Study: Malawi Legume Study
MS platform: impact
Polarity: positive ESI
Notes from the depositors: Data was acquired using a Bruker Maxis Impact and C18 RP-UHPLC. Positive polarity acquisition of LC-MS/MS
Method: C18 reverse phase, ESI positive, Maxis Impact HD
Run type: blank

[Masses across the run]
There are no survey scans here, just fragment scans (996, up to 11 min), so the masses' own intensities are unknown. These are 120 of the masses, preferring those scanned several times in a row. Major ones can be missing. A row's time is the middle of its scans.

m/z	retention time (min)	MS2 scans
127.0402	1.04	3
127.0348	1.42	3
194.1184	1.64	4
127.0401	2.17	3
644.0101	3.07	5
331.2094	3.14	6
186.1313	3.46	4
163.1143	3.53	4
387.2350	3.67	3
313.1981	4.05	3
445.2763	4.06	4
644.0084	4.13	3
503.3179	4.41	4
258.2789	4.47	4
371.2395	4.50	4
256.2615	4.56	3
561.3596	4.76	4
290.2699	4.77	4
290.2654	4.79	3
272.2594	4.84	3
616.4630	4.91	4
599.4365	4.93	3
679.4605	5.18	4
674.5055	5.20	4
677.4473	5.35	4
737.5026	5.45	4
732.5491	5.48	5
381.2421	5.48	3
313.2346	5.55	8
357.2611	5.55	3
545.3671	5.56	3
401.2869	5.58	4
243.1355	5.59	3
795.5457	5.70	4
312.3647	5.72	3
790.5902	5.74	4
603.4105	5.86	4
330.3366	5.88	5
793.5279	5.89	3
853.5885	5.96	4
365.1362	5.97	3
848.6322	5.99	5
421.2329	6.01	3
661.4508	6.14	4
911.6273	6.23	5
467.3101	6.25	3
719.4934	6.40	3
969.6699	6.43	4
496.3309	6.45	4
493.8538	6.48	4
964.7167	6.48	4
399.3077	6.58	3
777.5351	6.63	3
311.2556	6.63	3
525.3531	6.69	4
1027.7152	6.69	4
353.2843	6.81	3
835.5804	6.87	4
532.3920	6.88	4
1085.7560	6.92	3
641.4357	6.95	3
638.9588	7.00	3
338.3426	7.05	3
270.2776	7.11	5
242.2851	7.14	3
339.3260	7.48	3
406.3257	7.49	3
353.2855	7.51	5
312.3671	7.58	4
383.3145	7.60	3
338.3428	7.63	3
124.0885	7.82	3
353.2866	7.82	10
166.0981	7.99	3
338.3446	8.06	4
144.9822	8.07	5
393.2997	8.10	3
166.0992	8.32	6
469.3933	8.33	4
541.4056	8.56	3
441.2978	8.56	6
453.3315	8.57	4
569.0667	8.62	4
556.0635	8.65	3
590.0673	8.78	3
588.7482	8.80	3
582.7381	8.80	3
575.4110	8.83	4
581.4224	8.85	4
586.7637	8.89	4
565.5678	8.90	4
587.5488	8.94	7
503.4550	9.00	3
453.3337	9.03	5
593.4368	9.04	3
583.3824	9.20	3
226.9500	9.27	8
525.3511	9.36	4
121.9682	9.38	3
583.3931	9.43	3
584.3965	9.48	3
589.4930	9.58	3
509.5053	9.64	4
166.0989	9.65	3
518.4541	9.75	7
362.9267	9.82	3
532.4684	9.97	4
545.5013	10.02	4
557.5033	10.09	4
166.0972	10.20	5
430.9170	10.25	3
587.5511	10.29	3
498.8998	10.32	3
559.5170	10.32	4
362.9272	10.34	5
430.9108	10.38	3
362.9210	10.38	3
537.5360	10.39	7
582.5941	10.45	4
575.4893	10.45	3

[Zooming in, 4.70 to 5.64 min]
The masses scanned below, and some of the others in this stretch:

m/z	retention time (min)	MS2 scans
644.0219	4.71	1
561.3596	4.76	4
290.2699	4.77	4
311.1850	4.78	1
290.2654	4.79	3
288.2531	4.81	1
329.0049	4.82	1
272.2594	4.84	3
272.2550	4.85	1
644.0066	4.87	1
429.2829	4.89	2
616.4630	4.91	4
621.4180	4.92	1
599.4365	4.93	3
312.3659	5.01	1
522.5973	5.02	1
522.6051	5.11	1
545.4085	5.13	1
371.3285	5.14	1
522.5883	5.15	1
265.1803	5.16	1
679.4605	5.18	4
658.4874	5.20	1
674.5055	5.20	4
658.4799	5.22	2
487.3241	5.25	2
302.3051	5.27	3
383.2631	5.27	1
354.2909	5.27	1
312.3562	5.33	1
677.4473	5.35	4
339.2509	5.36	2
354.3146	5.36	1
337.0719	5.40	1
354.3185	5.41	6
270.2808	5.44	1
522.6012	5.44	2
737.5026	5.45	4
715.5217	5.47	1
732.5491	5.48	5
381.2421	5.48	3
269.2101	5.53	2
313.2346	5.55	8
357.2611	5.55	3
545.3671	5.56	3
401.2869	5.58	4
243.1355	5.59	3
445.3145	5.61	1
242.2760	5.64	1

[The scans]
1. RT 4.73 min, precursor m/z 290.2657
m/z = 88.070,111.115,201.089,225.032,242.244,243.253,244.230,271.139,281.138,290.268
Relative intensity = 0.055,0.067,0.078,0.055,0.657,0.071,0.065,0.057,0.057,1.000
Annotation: No annotation.

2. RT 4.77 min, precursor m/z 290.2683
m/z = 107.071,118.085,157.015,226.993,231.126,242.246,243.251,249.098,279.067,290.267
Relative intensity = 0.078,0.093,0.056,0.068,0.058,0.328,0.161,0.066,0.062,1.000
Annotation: Best ion formula, uncertain: C16H36NO3+. This scan alone may not settle the call.

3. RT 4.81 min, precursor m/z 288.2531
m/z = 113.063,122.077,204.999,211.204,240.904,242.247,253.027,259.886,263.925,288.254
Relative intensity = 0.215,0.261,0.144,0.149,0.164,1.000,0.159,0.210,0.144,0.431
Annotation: Likely formula C16H33NO3 ([M+H]+, ion C16H34NO3+).

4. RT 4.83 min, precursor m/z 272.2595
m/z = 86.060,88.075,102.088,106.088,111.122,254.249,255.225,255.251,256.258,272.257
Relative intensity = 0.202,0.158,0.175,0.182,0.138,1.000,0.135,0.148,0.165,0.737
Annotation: Likely formula C16H33NO2 ([M+H]+, ion C16H34NO2+). Confidence 0.75.
Annotated peaks: 86.060 C4H8NO+; 88.075 C4H10NO+; 254.249 C16H32NO+ (loss of H2O); 272.257 C16H34NO2+ (precursor)

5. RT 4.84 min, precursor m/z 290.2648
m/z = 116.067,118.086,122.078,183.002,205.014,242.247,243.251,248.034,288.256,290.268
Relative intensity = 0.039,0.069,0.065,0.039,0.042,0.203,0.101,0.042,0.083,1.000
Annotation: Unknown.

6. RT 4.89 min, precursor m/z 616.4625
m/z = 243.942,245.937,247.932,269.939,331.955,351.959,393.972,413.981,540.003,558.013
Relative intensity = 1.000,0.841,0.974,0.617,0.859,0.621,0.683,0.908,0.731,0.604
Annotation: Best ion formula, uncertain: C30H66NO11+. This scan alone may not settle the call. Some main peaks are unassigned, so the spectrum may be mixed.

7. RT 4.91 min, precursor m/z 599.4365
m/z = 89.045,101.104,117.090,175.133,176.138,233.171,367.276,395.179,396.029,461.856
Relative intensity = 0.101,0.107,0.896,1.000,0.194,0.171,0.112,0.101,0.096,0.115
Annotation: Tentatively PPG (10), CC(O)COC(C)COC(C)COC(C)COC(C)COC(C)COC(C)COC(C)COC(C)COC(C)CO (C30H62O11, [M+H]+). Confidence 0.54. Likely class: Organooxygen compounds.
Candidates for C30H62O11 [M+H]+, with the chance of each: PPG (10), CC(O)COC(C)COC(C)COC(C)COC(C)COC(C)COC(C)COC(C)COC(C)COC(C)CO, p=54%; CC(O)COC(C)COC(C)COC(C)COC(C)COCC(C)OCC(C)OCC(C)OCC(C)OCC(C)O, p=19%; not listed, p=27%
Annotated peaks: 117.090 C6H13O2+; 175.133 C9H19O3+

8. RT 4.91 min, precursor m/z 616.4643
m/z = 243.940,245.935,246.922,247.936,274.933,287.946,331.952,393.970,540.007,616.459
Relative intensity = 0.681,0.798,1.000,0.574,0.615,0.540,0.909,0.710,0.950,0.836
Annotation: Best ion formula, uncertain: C30H66NO11+. This scan alone may not settle the call. Some main peaks are unassigned, so the spectrum may be mixed.

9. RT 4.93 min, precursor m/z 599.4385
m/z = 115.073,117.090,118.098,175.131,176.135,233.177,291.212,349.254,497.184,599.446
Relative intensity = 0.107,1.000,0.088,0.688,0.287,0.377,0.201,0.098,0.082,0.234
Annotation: Likely PPG (10), CC(O)COC(C)COC(C)COC(C)COC(C)COC(C)COC(C)COC(C)COC(C)COC(C)CO (C30H62O11, [M+H]+).

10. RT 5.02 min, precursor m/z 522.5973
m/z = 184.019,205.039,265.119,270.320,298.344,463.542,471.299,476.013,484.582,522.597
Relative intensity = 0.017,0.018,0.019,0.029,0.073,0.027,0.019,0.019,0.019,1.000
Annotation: The ion is C36H76N+.

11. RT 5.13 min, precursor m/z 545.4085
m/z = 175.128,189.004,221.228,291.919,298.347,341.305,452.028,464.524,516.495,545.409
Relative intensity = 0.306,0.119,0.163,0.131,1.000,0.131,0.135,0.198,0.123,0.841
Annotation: Not annotated.

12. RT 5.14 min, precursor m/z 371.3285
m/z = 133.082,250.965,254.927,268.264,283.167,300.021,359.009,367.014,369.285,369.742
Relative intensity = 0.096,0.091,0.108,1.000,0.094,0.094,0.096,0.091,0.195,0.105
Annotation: Best ion formula, uncertain: C21H43N2O3+. This scan alone may not settle the call. Confidence 0.59.
Annotated peaks: 268.264 C17H34NO+

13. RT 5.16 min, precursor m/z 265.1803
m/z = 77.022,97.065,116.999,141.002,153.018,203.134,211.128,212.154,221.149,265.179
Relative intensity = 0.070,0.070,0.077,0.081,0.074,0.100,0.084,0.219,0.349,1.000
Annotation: Best ion formula, uncertain: C16H25O3+. This scan alone may not settle the call.

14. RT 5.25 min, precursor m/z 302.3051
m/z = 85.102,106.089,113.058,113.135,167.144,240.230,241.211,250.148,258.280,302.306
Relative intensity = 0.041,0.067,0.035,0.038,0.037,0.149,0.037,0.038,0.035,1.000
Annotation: The ion is C18H40NO2+.

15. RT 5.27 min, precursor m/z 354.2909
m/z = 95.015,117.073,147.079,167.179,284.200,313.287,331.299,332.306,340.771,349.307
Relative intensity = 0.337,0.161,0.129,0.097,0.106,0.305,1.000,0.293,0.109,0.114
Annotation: By mass alone: 167.179 C12H23+.

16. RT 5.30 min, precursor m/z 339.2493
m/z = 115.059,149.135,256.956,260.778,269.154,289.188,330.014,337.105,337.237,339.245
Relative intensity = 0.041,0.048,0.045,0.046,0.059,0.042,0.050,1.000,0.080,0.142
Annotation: Best ion formula, uncertain: C18H36NaO4+. This scan alone may not settle the call. Some main peaks are unassigned, so the spectrum may be mixed.

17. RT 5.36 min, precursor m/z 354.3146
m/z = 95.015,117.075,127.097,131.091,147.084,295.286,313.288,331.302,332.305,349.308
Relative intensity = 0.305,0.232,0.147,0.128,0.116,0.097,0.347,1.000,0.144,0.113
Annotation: No confident match or formula.

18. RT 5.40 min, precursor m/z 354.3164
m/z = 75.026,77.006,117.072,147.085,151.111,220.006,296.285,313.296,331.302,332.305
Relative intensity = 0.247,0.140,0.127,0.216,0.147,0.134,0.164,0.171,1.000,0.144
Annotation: No confident match or formula.

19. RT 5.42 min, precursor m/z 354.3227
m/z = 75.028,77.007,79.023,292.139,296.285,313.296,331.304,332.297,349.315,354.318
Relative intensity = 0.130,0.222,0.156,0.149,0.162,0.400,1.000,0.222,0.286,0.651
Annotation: No annotation.

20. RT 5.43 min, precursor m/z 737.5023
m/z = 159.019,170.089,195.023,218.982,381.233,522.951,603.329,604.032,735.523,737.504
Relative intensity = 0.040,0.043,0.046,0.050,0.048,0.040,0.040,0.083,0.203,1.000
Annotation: The ion is C36H74NaO13+. Another ion of the same compound would help confirm this.

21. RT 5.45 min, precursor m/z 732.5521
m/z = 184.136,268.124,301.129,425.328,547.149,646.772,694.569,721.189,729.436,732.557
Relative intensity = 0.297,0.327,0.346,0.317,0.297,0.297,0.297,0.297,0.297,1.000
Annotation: Best ion formula, uncertain: C40H79NO8P+. This scan alone may not settle the call.

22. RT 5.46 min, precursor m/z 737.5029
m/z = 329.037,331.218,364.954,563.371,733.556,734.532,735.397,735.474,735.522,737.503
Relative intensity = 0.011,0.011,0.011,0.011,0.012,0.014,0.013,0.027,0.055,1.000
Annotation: Best ion formula, uncertain: C36H74NaO13+. Another ion of the same compound would help confirm this.

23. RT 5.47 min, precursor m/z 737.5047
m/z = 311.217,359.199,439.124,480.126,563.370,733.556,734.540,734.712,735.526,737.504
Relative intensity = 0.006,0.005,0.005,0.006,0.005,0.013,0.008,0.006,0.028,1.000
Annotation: Best ion formula, uncertain: C36H74NaO13+. Another ion of the same compound would help confirm this.

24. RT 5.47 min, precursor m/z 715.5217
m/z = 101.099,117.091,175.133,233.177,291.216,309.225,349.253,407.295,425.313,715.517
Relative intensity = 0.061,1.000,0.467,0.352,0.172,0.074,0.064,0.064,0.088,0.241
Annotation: Tentatively PPG (12), CC(O)COC(C)COC(C)COC(C)COC(C)COC(C)COC(C)COC(C)COC(C)COC(C)COC(C)COC(C)CO (C36H74O13, [M+H]+). Confidence 0.67. Likely class: Organooxygen compounds.
Candidates for C36H74O13 [M+H]+, with the chance of each: PPG (12), CC(O)COC(C)COC(C)COC(C)COC(C)COC(C)COC(C)COC(C)COC(C)COC(C)COC(C)COC(C)CO, p=67%; not listed, p=33%
Annotated peaks: 117.091 C6H13O2+; 175.133 C9H19O3+; 291.216 C15H31O5+; 349.253 C25H33O+; 425.313 C21H45O8+; 715.517 C36H75O13+ (precursor)

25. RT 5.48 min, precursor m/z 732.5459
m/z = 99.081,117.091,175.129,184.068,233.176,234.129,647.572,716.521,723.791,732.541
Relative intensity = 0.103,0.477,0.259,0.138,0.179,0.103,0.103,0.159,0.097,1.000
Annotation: Appears at about the same time as scan 24, and together they fit one molecule, C36H74O13, as [M+H]+ there and [M+NH4]+ here. The ion is then C36H78NO13+.

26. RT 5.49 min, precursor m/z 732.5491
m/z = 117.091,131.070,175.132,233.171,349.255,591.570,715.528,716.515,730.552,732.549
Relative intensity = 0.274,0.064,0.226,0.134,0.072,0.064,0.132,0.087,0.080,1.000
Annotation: Elutes with scan 24, and together they fit one molecule, C36H74O13, as [M+H]+ there and [M+NH4]+ here. So this ion is probably C36H78NO13+.

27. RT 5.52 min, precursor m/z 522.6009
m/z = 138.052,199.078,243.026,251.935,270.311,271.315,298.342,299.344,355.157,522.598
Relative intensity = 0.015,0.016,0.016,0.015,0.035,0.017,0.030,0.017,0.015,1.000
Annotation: Best ion formula, uncertain: C36H76N+. This scan alone may not settle the call.

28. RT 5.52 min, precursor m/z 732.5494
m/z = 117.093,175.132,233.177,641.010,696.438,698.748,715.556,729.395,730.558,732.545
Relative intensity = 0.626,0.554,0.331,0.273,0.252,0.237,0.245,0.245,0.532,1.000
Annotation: Appears at about the same time as scan 24, and together they fit one molecule, C36H74O13, as [M+H]+ there and [M+NH4]+ here. Going by this scan only: No annotation.

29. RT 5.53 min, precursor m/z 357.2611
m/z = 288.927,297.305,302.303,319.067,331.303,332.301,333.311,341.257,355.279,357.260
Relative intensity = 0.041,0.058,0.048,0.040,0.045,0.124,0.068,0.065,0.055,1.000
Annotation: No confident match or formula.

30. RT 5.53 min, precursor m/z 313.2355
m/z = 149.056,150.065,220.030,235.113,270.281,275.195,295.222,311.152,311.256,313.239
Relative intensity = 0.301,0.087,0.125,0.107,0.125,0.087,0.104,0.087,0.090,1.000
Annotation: Best ion formula, uncertain: C18H33O4+. This scan alone may not settle the call.

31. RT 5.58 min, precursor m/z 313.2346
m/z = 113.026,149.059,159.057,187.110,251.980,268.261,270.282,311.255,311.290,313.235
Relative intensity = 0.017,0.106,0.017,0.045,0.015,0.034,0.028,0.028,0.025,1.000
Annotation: No annotation.

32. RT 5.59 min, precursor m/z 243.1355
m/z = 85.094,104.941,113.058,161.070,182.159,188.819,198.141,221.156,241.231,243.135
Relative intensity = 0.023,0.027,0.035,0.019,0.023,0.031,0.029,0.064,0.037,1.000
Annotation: Best ion formula, uncertain: C14H20NaO2+.

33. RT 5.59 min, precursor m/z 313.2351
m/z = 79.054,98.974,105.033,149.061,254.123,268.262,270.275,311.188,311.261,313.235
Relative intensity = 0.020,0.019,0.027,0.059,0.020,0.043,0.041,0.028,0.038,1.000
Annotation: By mass alone: 79.054 C6H7+.

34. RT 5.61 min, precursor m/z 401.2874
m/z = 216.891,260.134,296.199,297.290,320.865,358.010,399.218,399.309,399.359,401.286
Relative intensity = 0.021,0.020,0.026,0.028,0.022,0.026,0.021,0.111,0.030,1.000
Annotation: No confident match or formula.

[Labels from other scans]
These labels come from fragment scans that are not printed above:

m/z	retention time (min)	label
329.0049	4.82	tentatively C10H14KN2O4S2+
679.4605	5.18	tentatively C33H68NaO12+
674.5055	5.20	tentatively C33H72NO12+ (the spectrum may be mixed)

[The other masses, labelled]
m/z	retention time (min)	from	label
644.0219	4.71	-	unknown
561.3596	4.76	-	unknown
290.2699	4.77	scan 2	tentatively C16H36NO3+
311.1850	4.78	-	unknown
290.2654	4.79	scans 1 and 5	unknown
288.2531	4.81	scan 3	probably C16H33NO3 [M+H]+
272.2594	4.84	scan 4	probably C16H33NO2 [M+H]+
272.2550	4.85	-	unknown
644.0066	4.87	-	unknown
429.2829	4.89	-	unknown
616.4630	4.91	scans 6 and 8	tentatively C30H66NO11+ (the spectrum may be mixed)
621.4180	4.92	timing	probably [M+Na]+ of the molecule that gives 599.4365 (likely PPG (10)), usually a lab contaminant
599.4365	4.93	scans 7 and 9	likely PPG (10), C30H62O11 [M+H]+, usually a lab contaminant
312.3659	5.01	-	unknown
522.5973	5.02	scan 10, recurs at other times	probably C36H76N+ (perhaps background, or a peak's tail)
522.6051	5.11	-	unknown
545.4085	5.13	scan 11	unknown
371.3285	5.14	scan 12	tentatively C21H43N2O3+
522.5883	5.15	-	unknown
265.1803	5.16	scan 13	tentatively C16H25O3+
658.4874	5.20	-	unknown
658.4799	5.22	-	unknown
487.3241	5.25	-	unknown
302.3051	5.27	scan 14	probably C18H40NO2+
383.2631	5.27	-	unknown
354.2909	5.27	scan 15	unknown
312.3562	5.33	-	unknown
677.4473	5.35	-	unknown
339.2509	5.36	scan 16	tentatively C18H36NaO4+ (the spectrum may be mixed)
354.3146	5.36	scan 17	unknown
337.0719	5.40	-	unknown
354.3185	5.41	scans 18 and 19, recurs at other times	unknown (perhaps background, or a peak's tail)
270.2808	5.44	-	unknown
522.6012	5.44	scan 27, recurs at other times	tentatively C36H76N+ (perhaps background, or a peak's tail)
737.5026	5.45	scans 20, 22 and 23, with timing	probably [M+Na]+ of the molecule that gives 715.5217 (tentatively PPG (12)), usually a lab contaminant
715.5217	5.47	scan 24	tentatively PPG (12), C36H74O13 [M+H]+, usually a lab contaminant
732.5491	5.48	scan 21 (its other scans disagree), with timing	tentatively C40H79NO8P+, though it may just be [M+NH4]+ of the molecule that gives 715.5217 (tentatively PPG (12)), usually a lab contaminant
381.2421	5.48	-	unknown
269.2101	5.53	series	likely an ethoxylated polymer, one of a series 44.026 Da apart in neutral mass
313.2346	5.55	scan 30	tentatively C18H33O4+, in a PEG-type series, so probably a contaminant
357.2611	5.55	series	likely an ethoxylated polymer, one of a series 44.026 Da apart in neutral mass
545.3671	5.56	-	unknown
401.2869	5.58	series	likely an ethoxylated polymer, one of a series 44.026 Da apart in neutral mass
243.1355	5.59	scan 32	tentatively C14H20NaO2+
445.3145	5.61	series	likely an ethoxylated polymer, one of a series 44.026 Da apart in neutral mass
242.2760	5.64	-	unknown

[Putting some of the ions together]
- At 4.93 min, 2 masses probably come from one molecule, likely PPG (10) (C30H62O11), usually a lab contaminant: 599.4365 [M+H]+ and 621.4180 [M+Na]+.
- At 5.47 min, 2 masses probably come from one molecule, tentatively PPG (12) (C36H74O13), usually a lab contaminant: 715.5217 [M+H]+ and 737.5026 [M+Na]+.